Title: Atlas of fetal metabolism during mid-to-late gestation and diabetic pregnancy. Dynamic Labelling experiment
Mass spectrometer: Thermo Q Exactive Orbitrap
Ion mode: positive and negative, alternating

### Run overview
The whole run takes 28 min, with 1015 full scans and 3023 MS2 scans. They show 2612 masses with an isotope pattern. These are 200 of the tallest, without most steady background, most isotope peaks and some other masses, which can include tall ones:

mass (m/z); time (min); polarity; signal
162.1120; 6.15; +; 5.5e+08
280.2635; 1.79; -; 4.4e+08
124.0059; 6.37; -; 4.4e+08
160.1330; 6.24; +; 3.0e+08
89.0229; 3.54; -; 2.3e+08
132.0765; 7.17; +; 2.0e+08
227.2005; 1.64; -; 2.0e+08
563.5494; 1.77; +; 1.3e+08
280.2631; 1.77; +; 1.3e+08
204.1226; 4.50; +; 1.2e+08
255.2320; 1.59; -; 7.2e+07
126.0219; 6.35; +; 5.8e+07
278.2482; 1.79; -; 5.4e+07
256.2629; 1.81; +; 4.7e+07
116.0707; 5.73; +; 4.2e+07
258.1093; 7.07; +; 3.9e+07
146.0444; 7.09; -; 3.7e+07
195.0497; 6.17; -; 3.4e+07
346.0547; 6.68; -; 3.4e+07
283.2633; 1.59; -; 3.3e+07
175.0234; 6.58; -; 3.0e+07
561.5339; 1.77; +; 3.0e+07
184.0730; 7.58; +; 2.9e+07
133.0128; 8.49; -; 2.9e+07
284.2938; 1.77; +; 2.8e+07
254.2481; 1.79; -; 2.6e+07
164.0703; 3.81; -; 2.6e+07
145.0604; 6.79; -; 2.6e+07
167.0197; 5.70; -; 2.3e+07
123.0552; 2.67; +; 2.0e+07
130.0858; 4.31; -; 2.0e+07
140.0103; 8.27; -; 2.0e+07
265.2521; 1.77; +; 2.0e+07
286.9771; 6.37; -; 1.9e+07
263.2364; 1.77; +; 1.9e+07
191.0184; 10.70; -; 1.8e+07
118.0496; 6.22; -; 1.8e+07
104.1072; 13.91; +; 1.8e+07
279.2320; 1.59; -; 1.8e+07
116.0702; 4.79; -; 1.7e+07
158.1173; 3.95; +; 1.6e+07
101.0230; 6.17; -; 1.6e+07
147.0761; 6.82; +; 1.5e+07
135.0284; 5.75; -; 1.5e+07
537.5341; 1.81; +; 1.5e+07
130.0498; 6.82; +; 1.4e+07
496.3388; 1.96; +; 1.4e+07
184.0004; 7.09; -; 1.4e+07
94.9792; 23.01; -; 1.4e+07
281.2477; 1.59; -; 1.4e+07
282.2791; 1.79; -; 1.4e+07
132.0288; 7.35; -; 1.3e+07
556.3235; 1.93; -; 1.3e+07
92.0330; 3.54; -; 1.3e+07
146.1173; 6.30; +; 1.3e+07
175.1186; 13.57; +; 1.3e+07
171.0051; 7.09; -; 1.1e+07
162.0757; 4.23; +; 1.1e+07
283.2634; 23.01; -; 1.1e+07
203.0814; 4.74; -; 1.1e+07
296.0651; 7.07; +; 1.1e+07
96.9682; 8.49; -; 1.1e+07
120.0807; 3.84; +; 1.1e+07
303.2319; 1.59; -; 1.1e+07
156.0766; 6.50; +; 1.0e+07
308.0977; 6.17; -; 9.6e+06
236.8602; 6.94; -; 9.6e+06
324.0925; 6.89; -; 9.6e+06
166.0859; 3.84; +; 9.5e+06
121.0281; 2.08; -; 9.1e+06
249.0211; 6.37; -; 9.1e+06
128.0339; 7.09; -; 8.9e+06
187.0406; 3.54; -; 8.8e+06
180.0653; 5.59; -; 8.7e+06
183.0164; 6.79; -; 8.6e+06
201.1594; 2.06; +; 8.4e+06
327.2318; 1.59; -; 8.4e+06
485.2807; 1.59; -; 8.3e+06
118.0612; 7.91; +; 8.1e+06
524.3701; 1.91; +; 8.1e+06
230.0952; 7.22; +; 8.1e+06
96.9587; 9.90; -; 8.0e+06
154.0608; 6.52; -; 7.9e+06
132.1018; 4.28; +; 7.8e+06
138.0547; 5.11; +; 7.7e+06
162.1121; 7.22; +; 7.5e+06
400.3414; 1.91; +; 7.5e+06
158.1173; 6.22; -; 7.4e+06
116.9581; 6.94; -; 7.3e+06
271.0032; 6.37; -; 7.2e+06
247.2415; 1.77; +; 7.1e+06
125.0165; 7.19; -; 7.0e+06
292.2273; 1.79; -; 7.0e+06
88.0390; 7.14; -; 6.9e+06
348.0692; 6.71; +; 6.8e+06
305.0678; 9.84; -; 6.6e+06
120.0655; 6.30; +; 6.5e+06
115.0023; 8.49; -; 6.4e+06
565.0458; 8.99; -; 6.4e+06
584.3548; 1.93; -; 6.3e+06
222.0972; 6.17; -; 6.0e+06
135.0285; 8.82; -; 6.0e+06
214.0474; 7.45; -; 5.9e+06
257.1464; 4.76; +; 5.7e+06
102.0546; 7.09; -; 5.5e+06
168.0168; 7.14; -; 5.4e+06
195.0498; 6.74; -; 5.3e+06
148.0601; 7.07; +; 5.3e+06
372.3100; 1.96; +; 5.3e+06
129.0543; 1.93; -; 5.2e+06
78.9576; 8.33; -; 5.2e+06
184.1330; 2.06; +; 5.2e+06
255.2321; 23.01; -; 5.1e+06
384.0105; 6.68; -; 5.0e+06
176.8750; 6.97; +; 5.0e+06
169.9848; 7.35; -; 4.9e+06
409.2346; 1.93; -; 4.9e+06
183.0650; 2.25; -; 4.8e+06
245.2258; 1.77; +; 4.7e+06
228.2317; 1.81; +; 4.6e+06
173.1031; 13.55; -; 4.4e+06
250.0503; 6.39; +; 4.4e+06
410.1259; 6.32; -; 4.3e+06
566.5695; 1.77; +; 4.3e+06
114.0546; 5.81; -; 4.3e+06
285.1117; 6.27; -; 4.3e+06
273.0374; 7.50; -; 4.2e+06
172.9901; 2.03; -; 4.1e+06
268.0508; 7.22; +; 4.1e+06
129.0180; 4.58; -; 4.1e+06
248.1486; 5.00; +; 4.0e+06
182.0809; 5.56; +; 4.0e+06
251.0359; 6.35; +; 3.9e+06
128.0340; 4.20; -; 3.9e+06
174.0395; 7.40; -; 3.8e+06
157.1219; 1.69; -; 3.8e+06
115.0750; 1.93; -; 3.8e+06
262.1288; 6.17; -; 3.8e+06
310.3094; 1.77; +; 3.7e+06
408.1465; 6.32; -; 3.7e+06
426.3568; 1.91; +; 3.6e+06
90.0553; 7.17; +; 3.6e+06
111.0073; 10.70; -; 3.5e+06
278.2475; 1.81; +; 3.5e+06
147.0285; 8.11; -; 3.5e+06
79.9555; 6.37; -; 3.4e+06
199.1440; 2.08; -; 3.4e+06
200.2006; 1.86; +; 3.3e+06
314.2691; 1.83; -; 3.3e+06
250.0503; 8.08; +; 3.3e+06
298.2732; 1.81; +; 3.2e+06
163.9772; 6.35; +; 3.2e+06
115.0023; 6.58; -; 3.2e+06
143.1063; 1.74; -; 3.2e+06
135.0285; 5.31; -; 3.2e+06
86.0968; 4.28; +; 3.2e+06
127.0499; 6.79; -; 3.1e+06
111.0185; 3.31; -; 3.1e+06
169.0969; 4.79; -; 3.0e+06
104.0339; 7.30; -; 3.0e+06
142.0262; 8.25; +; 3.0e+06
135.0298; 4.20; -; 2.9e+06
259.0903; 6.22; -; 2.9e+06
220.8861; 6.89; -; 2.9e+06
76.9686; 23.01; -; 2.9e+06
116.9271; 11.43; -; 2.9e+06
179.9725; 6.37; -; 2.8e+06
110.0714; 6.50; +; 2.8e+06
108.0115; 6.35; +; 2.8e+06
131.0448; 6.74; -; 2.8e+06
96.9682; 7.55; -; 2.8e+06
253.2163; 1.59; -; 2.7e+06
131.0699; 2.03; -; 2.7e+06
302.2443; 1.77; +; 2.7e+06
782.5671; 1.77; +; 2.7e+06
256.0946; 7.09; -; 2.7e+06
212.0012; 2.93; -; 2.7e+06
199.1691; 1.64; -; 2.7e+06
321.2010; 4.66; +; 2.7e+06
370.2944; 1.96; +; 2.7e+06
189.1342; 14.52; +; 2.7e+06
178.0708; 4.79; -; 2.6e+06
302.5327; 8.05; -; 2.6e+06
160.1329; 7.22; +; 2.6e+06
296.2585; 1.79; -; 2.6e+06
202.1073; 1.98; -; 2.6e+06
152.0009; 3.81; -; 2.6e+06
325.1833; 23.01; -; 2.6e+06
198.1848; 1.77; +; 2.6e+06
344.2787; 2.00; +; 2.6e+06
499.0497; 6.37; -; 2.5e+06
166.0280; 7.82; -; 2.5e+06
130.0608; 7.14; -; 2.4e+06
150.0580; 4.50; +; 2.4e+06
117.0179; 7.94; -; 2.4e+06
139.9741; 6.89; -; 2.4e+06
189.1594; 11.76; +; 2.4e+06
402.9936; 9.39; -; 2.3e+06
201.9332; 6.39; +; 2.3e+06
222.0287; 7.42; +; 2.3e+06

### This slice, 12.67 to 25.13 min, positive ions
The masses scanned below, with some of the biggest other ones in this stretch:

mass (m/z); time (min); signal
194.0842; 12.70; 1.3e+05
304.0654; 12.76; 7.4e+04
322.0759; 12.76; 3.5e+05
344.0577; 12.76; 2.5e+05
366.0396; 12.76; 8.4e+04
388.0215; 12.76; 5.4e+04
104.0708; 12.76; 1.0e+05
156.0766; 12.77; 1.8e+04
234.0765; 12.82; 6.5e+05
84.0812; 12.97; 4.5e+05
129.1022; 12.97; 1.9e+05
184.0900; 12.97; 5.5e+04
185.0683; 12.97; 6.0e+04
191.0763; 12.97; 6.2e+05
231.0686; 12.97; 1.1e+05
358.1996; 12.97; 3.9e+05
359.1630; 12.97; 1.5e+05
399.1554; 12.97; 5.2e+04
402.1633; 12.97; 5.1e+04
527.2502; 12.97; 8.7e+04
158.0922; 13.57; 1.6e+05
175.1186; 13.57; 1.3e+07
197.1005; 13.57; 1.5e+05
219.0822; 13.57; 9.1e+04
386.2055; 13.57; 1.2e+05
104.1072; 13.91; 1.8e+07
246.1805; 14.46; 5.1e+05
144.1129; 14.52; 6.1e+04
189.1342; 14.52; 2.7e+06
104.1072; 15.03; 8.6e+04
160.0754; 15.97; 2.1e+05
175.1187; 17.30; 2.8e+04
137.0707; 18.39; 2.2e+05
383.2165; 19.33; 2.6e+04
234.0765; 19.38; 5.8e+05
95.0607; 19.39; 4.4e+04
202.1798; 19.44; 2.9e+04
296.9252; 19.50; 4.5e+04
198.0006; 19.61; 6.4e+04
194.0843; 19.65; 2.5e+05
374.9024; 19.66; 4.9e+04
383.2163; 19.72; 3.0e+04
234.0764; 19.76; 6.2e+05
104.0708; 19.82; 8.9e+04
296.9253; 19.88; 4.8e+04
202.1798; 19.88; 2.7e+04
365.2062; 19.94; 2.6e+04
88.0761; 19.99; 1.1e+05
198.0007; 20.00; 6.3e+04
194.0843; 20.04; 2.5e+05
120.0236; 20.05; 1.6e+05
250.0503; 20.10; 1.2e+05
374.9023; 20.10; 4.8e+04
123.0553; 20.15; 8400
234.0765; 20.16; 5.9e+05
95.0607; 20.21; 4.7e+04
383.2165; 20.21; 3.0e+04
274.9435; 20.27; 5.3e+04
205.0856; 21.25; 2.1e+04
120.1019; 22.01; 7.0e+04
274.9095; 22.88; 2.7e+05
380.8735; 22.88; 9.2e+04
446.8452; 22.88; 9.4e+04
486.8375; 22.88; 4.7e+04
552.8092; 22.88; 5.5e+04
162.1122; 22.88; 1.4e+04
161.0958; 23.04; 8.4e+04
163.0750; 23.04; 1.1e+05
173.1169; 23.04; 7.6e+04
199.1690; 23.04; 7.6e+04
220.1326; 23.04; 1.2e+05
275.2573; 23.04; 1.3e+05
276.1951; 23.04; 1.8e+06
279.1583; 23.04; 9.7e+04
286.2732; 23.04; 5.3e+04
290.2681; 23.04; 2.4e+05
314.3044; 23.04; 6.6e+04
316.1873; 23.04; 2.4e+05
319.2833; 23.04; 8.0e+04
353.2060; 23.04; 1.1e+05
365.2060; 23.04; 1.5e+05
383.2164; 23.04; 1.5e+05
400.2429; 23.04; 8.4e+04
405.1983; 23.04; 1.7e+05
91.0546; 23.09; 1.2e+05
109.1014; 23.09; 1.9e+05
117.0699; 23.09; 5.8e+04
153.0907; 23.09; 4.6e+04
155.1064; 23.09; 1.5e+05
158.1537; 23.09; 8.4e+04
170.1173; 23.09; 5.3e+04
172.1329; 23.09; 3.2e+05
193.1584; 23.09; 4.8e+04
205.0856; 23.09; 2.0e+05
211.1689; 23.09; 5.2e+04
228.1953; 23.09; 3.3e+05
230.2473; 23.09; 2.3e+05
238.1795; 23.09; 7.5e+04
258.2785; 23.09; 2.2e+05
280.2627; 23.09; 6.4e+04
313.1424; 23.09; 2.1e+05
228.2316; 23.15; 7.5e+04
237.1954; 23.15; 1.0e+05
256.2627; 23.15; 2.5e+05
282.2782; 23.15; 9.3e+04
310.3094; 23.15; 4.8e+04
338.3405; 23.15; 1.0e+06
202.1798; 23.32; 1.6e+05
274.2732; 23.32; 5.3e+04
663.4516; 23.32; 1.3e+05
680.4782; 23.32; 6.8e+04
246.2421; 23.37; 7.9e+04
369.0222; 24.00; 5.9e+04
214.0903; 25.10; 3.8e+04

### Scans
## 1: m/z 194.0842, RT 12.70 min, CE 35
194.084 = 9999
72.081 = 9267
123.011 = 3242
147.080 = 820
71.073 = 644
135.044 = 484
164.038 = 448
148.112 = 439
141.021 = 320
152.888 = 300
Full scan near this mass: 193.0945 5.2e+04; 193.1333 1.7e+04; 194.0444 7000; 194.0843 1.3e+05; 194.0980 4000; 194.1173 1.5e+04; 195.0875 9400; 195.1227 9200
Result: Tentative composition C7H16NO3S+.

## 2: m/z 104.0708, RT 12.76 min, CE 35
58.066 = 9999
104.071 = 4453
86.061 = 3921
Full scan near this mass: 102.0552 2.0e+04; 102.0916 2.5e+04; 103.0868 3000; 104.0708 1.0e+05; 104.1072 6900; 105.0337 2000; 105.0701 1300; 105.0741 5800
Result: Tentatively 3-aminoisobutanoic acid, CC(CN)C(=O)O or a related isomer (C4H9NO2, [M+H]+).
Possible structures for C4H9NO2 [M+H]+ (probability): 3-aminoisobutanoic acid, CC(CN)C(=O)O 35%; something else 65%

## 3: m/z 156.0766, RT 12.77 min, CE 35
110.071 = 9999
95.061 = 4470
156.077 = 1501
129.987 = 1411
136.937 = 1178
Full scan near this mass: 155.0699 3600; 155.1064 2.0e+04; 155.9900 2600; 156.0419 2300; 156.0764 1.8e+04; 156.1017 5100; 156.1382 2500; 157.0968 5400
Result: C6H10N3O2+; most likely C6H9N3O2 as [M+H]+. No structure assigned. Likely class: Carboxylic acids and derivatives.
Possible structures for C6H9N3O2 [M+H]+ (probability): histidine, NC(Cc1c[nH]cn1)C(=O)O 39%; 3-Imidazolyl-alanine, NC(Cc1ncc[nH]1)C(=O)O 7%; Cc1ncc(N)n1CC(=O)O (in silico) 3%; something else 51%

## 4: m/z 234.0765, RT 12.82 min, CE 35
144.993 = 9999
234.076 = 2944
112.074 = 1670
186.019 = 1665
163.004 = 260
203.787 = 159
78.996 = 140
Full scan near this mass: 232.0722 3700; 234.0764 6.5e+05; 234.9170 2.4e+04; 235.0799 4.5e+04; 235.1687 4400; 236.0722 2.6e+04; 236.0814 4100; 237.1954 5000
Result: Tentatively C[N+](C)(CCO)CCCS(=O)(=O)[O-] (C7H17NO4S, [M+Na]+). Likely class: Organic sulfonic acids and derivatives.
Possible structures for C7H17NO4S [M+Na]+ (probability): C[N+](C)(CCO)CCCS(=O)(=O)[O-] 53%; something else 47%

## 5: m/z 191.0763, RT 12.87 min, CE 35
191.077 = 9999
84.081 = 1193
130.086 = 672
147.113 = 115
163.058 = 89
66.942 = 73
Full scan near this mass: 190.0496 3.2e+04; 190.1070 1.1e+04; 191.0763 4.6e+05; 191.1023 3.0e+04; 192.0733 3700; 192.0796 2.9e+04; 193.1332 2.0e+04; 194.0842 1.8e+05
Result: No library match. No formula scored well.

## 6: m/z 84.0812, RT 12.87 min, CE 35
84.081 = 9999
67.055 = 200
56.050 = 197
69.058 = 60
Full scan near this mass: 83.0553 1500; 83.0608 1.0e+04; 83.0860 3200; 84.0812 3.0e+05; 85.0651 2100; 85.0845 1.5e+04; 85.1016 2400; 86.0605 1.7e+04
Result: C5H10N+; most likely C5H9N as [M+H]+. No structure assigned.

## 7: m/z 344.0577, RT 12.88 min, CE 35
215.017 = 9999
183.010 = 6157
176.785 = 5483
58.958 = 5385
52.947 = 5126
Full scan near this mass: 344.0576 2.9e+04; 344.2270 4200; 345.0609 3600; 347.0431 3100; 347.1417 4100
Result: The ion is C11H15NNaO10+. Another ion of the same compound would help confirm this.

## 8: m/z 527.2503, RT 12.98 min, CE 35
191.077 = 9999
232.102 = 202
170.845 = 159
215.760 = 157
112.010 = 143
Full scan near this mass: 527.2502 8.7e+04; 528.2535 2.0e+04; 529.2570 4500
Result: Formula C33H35FN2OS ([M+H]+), rings plus double bonds: 17. No structure assigned.

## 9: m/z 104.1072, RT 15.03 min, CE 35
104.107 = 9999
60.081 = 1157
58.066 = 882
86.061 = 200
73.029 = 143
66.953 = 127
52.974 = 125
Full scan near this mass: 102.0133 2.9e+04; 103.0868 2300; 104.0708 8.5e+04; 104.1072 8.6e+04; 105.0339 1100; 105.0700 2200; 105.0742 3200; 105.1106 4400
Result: Tentatively Choline, C[N+](C)(C)CCO or a related isomer (C5H14NO, [M]+). The spectrum may be mixed.
Possible structures for C5H14NO [M]+ (probability): Choline, C[N+](C)(C)CCO 36%; something else 64%

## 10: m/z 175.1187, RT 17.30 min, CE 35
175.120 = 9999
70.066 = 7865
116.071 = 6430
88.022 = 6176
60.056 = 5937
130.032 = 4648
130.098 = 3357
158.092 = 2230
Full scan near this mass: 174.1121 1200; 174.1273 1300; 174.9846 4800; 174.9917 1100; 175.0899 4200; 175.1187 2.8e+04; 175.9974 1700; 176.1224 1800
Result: Tentatively Arginine, NC(N)=NCCCC(N)C(=O)O (C6H14N4O2, [M+H]+). Likely class: Carboxylic acids and derivatives.
Possible structures for C6H14N4O2 [M+H]+ (probability): Arginine, NC(N)=NCCCC(N)C(=O)O 69%; something else 31%

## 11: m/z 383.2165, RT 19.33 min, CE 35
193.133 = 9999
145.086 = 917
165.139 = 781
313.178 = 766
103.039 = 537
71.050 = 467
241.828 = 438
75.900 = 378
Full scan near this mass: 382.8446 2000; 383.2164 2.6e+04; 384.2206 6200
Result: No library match. Candidate ion formulas, none certain: C19H31N2O6+ 0.80. If right, neutral C19H30N2O6, [M+H]+. Fragments with one fitting formula: 165.139 C10H17N2+, 145.086 C7H13O3+, 103.039 C4H7O3+.

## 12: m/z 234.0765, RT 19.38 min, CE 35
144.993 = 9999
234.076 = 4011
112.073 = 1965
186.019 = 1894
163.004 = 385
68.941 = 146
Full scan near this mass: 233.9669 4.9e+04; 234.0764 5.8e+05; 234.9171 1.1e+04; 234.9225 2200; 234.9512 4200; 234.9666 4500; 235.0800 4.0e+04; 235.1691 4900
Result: Tentatively C[N+](C)(CCO)CCCS(=O)(=O)[O-] (C7H17NO4S, [M+Na]+). Likely class: Organic sulfonic acids and derivatives.
Possible structures for C7H17NO4S [M+Na]+ (probability): C[N+](C)(CCO)CCCS(=O)(=O)[O-] 53%; something else 47%

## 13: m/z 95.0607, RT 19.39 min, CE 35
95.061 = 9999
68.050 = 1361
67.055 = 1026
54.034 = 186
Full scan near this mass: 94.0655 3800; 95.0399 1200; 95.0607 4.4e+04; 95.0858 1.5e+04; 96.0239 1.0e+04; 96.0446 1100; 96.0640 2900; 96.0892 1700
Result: C5H7N2+; most likely C5H6N2 as [M+H]+. No structure assigned.
Possible structures for C5H6N2 [M+H]+ (probability): 2-methylpyrazine, Cc1cnccn1 18%; 1-Vinylimidazole, C=Cn1ccnc1 7%; something else 75%

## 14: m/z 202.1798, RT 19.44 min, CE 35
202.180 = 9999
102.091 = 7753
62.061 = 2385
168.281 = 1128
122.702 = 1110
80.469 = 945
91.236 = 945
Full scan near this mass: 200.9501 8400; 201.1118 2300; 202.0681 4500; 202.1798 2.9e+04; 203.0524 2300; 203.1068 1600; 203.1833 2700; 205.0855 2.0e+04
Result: [M+H]+ of C11H23NO2; probably 4-Hydroxy-1-(2-hydroxyethyl)-2,2,6,6-tetramethylpiperidine, CC1(C)CC(O)CC(C)(C)N1CCO or a near isomer.
Possible structures for C11H23NO2 [M+H]+ (probability): 4-Hydroxy-1-(2-hydroxyethyl)-2,2,6,6-tetramethylpiperidine, CC1(C)CC(O)CC(C)(C)N1CCO 35%; something else 65%

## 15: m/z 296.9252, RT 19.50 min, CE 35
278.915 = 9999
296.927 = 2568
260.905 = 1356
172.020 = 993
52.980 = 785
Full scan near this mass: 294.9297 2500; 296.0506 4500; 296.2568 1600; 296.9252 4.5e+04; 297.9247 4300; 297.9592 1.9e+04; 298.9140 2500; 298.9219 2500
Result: Reads as inorganic or metal-containing ion.

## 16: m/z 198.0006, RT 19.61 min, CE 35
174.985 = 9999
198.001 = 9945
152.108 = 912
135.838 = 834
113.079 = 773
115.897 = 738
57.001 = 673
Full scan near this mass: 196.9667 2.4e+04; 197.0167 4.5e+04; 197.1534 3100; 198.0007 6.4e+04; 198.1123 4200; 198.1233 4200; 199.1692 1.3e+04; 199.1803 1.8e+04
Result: Reads as inorganic or metal-containing ion.

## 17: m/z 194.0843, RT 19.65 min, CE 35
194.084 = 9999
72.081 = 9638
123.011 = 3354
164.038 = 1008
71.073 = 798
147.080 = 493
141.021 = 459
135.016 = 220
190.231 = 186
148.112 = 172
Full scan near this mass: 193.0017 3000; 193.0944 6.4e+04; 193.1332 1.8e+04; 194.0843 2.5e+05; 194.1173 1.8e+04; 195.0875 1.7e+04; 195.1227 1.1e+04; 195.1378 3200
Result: Tentative composition C7H16NO3S+.

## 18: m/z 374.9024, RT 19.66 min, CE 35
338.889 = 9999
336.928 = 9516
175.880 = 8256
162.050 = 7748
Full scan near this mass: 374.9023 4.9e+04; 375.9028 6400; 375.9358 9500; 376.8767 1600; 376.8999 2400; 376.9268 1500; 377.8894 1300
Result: Reads as inorganic or metal-containing ion.

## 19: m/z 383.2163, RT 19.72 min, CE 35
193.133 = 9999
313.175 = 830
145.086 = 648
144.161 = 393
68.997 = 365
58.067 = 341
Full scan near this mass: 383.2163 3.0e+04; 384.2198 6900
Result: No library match. Candidate ion formulas, none certain: C19H31N2O6+ 0.74. If right, neutral C19H30N2O6, [M+H]+.

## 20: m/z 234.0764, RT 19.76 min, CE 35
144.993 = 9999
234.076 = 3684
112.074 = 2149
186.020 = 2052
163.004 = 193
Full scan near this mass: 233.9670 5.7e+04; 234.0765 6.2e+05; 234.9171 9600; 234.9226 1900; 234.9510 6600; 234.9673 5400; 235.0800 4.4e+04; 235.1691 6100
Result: Tentatively C[N+](C)(CCO)CCCS(=O)(=O)[O-] (C7H17NO4S, [M+Na]+). Likely class: Organic sulfonic acids and derivatives.
Possible structures for C7H17NO4S [M+Na]+ (probability): C[N+](C)(CCO)CCCS(=O)(=O)[O-] 53%; something else 47%

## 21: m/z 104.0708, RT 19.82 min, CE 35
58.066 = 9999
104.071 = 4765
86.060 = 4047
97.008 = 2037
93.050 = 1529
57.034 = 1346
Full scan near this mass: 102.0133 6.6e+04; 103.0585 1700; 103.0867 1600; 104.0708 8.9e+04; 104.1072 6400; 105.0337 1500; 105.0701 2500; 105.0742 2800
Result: C4H10NO2+; most likely C4H9NO2 as [M+H]+. No structure assigned.
Possible structures for C4H9NO2 [M+H]+ (probability): 3-aminoisobutanoic acid, CC(CN)C(=O)O 27%; 2-(aminomethyl)-3-hydroxypropanal, NCC(C=O)CO 6%; Dimethylglycine, CN(C)CC(=O)O 3%; something else 64%

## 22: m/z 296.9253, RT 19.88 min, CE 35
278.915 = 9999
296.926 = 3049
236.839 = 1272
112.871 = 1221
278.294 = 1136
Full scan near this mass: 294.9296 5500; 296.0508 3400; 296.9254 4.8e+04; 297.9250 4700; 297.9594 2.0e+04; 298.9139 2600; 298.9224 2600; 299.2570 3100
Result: Reads as inorganic or metal-containing ion.

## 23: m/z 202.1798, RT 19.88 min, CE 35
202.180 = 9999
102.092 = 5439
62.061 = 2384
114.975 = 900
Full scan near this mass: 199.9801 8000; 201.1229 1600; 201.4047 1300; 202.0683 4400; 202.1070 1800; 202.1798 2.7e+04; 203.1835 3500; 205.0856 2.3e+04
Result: Tentatively 4-Hydroxy-1-(2-hydroxyethyl)-2,2,6,6-tetramethylpiperidine, CC1(C)CC(O)CC(C)(C)N1CCO or a related isomer (C11H23NO2, [M+H]+).
Possible structures for C11H23NO2 [M+H]+ (probability): 4-Hydroxy-1-(2-hydroxyethyl)-2,2,6,6-tetramethylpiperidine, CC1(C)CC(O)CC(C)(C)N1CCO 39%; 1-(2-hydroxyethyl)-2,2,5,6-tetramethylpiperidin-4-ol, CC1C(O)CC(C)(C)N(CCO)C1C 4%; 1-(2-hydroxyethyl)-2,2,5,5-tetramethylpiperidin-4-ol, CC1(C)CN(CCO)C(C)(C)CC1O 4%; something else 53%

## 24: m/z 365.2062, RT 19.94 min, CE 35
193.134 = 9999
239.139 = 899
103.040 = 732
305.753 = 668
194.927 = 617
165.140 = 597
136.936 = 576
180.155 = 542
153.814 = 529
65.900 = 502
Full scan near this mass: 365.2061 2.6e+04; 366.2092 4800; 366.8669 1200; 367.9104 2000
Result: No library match. Candidate ion formulas, none certain: C19H29N2O5+ 0.53. If right, neutral C19H28N2O5, [M+H]+. Fragments with one fitting formula: 103.040 C4H7O3+.

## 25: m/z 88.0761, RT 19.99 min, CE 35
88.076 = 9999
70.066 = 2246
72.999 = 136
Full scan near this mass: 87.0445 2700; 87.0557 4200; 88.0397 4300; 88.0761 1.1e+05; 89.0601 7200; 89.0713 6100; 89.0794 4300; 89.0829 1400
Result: The ion is C4H10NO+.
Possible structures (probability): Diethanolamine, OCCNCCO as [M+H-H2O]+ 28%; 1,2-dimethylaziridin-2-ol, CN1CC1(C)O as [M+H]+ 5%; 2-(1-Aziridinyl)ethanol, OCCN1CC1 as [M+H]+ 4%; something else 63%

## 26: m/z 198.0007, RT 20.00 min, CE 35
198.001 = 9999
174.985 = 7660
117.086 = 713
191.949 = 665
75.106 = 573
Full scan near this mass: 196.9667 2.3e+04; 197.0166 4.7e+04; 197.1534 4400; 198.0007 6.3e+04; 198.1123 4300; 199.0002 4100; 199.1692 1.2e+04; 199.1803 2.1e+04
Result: Reads as inorganic or metal-containing ion.

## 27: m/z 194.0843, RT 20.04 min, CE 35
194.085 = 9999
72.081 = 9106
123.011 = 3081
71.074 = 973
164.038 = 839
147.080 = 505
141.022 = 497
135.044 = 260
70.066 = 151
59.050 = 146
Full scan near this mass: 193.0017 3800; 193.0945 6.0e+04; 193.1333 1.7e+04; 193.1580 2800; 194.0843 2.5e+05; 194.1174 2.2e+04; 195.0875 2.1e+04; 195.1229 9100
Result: Tentative composition C7H16NO3S+.

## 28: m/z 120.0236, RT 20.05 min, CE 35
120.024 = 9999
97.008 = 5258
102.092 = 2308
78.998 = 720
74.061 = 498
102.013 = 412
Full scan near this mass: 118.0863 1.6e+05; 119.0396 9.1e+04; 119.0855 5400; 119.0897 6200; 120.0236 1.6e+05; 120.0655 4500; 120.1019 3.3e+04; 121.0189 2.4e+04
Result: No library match. No formula scored well.

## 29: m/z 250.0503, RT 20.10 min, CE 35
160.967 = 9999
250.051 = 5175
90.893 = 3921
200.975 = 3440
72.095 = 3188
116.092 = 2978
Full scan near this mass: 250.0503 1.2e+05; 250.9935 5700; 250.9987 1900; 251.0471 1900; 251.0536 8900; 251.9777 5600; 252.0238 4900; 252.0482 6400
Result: Reads as inorganic or metal-containing ion.

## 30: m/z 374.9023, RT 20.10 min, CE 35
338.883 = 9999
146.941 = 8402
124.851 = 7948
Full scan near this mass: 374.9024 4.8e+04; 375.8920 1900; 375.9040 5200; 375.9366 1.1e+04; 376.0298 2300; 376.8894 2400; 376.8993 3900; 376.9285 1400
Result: Reads as inorganic or metal-containing ion. A better scan would help confirm this.

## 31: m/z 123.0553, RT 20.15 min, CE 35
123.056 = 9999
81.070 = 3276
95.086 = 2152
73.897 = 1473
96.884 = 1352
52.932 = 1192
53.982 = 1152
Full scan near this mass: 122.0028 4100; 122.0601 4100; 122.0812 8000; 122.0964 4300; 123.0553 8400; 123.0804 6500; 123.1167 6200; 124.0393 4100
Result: The ion is C6H7N2O+. A better scan would help confirm this. The spectrum may be mixed.

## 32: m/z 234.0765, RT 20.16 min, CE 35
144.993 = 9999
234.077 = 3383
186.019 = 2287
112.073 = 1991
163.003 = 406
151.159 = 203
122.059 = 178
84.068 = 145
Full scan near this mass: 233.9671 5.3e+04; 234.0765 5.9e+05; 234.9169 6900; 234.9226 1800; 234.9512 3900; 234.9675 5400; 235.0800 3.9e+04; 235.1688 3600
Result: Tentatively C[N+](C)(CCO)CCCS(=O)(=O)[O-] (C7H17NO4S, [M+Na]+). Likely class: Organic sulfonic acids and derivatives.
Possible structures for C7H17NO4S [M+Na]+ (probability): C[N+](C)(CCO)CCCS(=O)(=O)[O-] 53%; something else 47%

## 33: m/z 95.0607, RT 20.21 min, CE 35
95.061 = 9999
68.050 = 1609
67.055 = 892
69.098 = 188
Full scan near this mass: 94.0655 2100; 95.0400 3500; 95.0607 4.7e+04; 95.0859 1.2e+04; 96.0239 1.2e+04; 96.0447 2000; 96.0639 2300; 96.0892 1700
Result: C5H7N2+; most likely C5H6N2 as [M+H]+. No structure assigned. A better scan would help confirm this.
Possible structures for C5H6N2 [M+H]+ (probability): 2-methylpyrazine, Cc1cnccn1 15%; 1-Vinylimidazole, C=Cn1ccnc1 6%; something else 79%

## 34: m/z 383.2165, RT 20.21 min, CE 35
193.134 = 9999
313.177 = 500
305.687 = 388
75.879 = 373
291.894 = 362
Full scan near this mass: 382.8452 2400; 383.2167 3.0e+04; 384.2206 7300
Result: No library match. Candidate ion formulas, none certain: C19H31N2O6+ 0.38.

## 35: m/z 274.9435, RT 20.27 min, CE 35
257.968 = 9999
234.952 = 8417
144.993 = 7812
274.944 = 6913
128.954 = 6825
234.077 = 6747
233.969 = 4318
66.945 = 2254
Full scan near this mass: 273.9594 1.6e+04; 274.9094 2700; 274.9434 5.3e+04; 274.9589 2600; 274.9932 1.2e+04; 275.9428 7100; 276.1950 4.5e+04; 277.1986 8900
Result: Reads as inorganic or metal-containing ion.

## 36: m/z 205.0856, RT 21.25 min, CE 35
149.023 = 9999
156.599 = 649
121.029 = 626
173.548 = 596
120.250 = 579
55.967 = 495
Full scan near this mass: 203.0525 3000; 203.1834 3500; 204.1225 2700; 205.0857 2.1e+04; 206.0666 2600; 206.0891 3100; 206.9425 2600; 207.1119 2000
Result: The ion is C12H13O3+.

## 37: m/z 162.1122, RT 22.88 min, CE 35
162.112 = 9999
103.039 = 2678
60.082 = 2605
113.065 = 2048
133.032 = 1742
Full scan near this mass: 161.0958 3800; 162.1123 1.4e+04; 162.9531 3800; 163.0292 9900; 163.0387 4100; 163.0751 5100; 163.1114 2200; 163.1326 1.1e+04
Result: The ion is C7H16NO3+.

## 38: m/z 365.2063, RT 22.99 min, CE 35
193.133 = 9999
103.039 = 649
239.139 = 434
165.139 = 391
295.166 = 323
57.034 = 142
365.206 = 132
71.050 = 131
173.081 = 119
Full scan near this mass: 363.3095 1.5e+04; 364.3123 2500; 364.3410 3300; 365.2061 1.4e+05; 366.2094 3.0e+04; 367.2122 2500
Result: Formula C19H28N2O5 ([M+H]+), rings plus double bonds: 7. No structure assigned.

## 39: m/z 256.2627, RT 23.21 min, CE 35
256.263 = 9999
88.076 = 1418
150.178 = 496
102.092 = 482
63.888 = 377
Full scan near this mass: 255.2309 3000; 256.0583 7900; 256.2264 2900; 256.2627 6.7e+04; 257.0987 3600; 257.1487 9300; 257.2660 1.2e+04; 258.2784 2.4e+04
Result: The ion is C16H34NO+.
Possible structures for C16H33NO [M+H]+ (probability): Palmitamide, CCCCCCCCCCCCCCCC(N)=O 32%; 4-Dodecylmorpholine, CCCCCCCCCCCCN1CCOCC1 12%; something else 56%

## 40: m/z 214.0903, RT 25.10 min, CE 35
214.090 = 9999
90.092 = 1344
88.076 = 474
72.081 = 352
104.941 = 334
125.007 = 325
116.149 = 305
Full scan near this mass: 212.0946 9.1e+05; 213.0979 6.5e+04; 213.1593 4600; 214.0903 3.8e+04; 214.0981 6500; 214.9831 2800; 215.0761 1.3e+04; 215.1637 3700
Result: Tentative composition C7H18NO4S+. What was isolated is the M+2 isotope of that ion.

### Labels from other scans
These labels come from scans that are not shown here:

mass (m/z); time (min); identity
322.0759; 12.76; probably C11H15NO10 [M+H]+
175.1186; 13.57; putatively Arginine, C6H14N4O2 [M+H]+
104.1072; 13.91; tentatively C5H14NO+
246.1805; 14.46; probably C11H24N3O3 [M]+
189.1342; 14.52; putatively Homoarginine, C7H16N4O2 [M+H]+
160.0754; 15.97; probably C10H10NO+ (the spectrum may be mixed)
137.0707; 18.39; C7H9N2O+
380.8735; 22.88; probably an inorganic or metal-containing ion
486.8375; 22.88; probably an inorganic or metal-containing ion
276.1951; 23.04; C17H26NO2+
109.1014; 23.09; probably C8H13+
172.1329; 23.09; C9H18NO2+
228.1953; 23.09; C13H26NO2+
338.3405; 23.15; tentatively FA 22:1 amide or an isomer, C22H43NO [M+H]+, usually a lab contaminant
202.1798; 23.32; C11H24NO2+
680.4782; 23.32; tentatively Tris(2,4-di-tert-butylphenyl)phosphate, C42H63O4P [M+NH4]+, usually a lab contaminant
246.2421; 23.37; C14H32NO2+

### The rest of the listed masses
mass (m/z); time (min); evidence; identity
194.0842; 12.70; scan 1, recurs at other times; tentatively C7H16NO3S+ (perhaps background, or a peak's tail)
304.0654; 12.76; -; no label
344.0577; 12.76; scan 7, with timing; probably [M+Na]+ of the molecule that gives 322.0759 (C11H15NO10)
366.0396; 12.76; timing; probably [M+2Na-H]+ of the molecule that gives 322.0759 (C11H15NO10)
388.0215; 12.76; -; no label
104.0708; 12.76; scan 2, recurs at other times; tentatively 3-aminoisobutanoic acid or an isomer, C4H9NO2 [M+H]+ (perhaps background, or a peak's tail)
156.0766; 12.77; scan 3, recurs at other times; probably C6H9N3O2 [M+H]+ (perhaps background, or a peak's tail)
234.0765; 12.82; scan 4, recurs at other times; tentatively C[N+](C)(CCO)CCCS(=O)(=O)[O-], C7H17NO4S [M+Na]+, usually a lab contaminant (perhaps background, or a peak's tail)
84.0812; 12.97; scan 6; probably C5H9N [M+H]+
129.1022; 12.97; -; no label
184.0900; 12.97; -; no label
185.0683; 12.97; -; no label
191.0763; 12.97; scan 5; no label
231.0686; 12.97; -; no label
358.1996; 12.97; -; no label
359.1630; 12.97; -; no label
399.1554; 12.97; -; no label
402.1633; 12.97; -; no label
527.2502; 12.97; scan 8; probably C33H35FN2OS [M+H]+
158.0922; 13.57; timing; probably [M+H-NH3]+ of the molecule that gives 175.1186 (putatively Arginine)
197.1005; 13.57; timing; probably [M+Na]+ of the molecule that gives 175.1186 (putatively Arginine)
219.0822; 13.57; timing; probably [M+2Na-H]+ of the molecule that gives 175.1186 (putatively Arginine)
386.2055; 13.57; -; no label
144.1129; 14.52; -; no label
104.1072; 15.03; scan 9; tentatively Choline or an isomer, C5H14NO [M]+ (the spectrum may be mixed)
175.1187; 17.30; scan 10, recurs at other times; tentatively Arginine, C6H14N4O2 [M+H]+ (perhaps background, or a peak's tail)
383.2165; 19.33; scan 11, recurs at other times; no label (perhaps background, or a peak's tail)
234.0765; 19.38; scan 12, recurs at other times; tentatively C[N+](C)(CCO)CCCS(=O)(=O)[O-], C7H17NO4S [M+Na]+, usually a lab contaminant (perhaps background, or a peak's tail)
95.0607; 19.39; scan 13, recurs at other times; probably C5H6N2 [M+H]+ (perhaps background, or a peak's tail)
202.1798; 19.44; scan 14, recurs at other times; likely 4-Hydroxy-1-(2-hydroxyethyl)-2,2,6,6-tetramethylpiperidine or an isomer, C11H23NO2 [M+H]+, usually a lab contaminant (perhaps background, or a peak's tail)
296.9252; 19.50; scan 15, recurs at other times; probably an inorganic or metal-containing ion (perhaps background, or a peak's tail)
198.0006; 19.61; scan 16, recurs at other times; probably an inorganic or metal-containing ion (perhaps background, or a peak's tail)
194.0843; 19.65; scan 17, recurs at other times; tentatively C7H16NO3S+ (perhaps background, or a peak's tail)
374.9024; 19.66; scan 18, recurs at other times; probably an inorganic or metal-containing ion (perhaps background, or a peak's tail)
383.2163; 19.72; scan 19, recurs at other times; no label (perhaps background, or a peak's tail)
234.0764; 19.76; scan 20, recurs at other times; tentatively C[N+](C)(CCO)CCCS(=O)(=O)[O-], C7H17NO4S [M+Na]+, usually a lab contaminant (perhaps background, or a peak's tail)
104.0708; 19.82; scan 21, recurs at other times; probably C4H9NO2 [M+H]+ (perhaps background, or a peak's tail)
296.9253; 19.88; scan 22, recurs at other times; probably an inorganic or metal-containing ion (perhaps background, or a peak's tail)
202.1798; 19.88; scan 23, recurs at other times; tentatively 4-Hydroxy-1-(2-hydroxyethyl)-2,2,6,6-tetramethylpiperidine or an isomer, C11H23NO2 [M+H]+, usually a lab contaminant (perhaps background, or a peak's tail)
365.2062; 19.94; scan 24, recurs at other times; no label (perhaps background, or a peak's tail)
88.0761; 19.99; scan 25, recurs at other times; C4H10NO+ (perhaps background, or a peak's tail)
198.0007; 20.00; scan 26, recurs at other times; probably an inorganic or metal-containing ion (perhaps background, or a peak's tail)
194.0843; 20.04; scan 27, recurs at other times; tentatively C7H16NO3S+ (perhaps background, or a peak's tail)
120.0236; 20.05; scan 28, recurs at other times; no label (perhaps background, or a peak's tail)
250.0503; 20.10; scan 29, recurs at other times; probably an inorganic or metal-containing ion (perhaps background, or a peak's tail)
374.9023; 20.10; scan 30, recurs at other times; probably an inorganic or metal-containing ion (perhaps background, or a peak's tail)
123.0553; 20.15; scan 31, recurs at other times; probably C6H7N2O+ (the spectrum may be mixed) (perhaps background, or a peak's tail)
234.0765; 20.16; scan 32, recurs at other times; tentatively C[N+](C)(CCO)CCCS(=O)(=O)[O-], C7H17NO4S [M+Na]+, usually a lab contaminant (perhaps background, or a peak's tail)
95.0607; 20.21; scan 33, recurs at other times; probably C5H6N2 [M+H]+ (perhaps background, or a peak's tail)
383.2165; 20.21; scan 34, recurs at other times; no label (perhaps background, or a peak's tail)
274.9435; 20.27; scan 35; probably an inorganic or metal-containing ion
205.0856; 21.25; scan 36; C12H13O3+
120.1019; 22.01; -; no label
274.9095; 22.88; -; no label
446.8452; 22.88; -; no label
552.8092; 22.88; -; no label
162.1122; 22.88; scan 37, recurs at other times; C7H16NO3+ (perhaps background, or a peak's tail)
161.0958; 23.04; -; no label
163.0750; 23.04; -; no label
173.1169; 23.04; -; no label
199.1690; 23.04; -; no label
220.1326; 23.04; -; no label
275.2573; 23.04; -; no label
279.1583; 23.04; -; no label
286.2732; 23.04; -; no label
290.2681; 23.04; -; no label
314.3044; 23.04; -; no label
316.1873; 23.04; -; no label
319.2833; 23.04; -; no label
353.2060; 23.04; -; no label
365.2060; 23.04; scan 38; probably C19H28N2O5 [M+H]+
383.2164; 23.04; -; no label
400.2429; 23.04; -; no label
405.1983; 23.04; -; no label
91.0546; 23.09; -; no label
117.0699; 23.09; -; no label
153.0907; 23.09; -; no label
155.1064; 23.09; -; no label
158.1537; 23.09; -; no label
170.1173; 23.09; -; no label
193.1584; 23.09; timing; probably [M+H-H2O]+ of the molecule that gives 228.1953 (C13H22O2)
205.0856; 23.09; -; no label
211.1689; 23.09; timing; probably [M+H]+ of the molecule that gives 228.1953 (C13H22O2)
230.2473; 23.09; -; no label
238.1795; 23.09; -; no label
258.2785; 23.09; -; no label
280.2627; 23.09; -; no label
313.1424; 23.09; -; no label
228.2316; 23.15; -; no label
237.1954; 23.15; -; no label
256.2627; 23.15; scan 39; C16H34NO+
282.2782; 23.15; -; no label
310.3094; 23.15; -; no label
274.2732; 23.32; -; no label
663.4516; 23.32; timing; probably [M+H]+ of the molecule that gives 680.4782 (tentatively Tris(2,4-di-tert-butylphenyl)phosphate), usually a lab contaminant
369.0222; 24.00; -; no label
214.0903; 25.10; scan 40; perhaps an isotope peak of C7H18NO4S+

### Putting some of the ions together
- At 12.76 min, 3 masses probably come from one molecule, C11H15NO10: 322.0759 [M+H]+, 344.0577 [M+Na]+ and 366.0396 [M+2Na-H]+.
- At 13.57 min, 4 masses probably come from one molecule, putatively Arginine (C6H14N4O2): 175.1186 [M+H]+, 197.1005 [M+Na]+, 219.0822 [M+2Na-H]+ and 158.0922 [M+H-NH3]+.
- At 23.09 min, 3 masses probably come from one molecule, C13H22O2: 228.1953 [M+NH4]+, 211.1689 [M+H]+ and 193.1584 [M+H-H2O]+.
- At 23.32 min, 2 masses probably come from one molecule, tentatively Tris(2,4-di-tert-butylphenyl)phosphate (C42H63O4P), usually a lab contaminant: 680.4782 [M+NH4]+ and 663.4516 [M+H]+.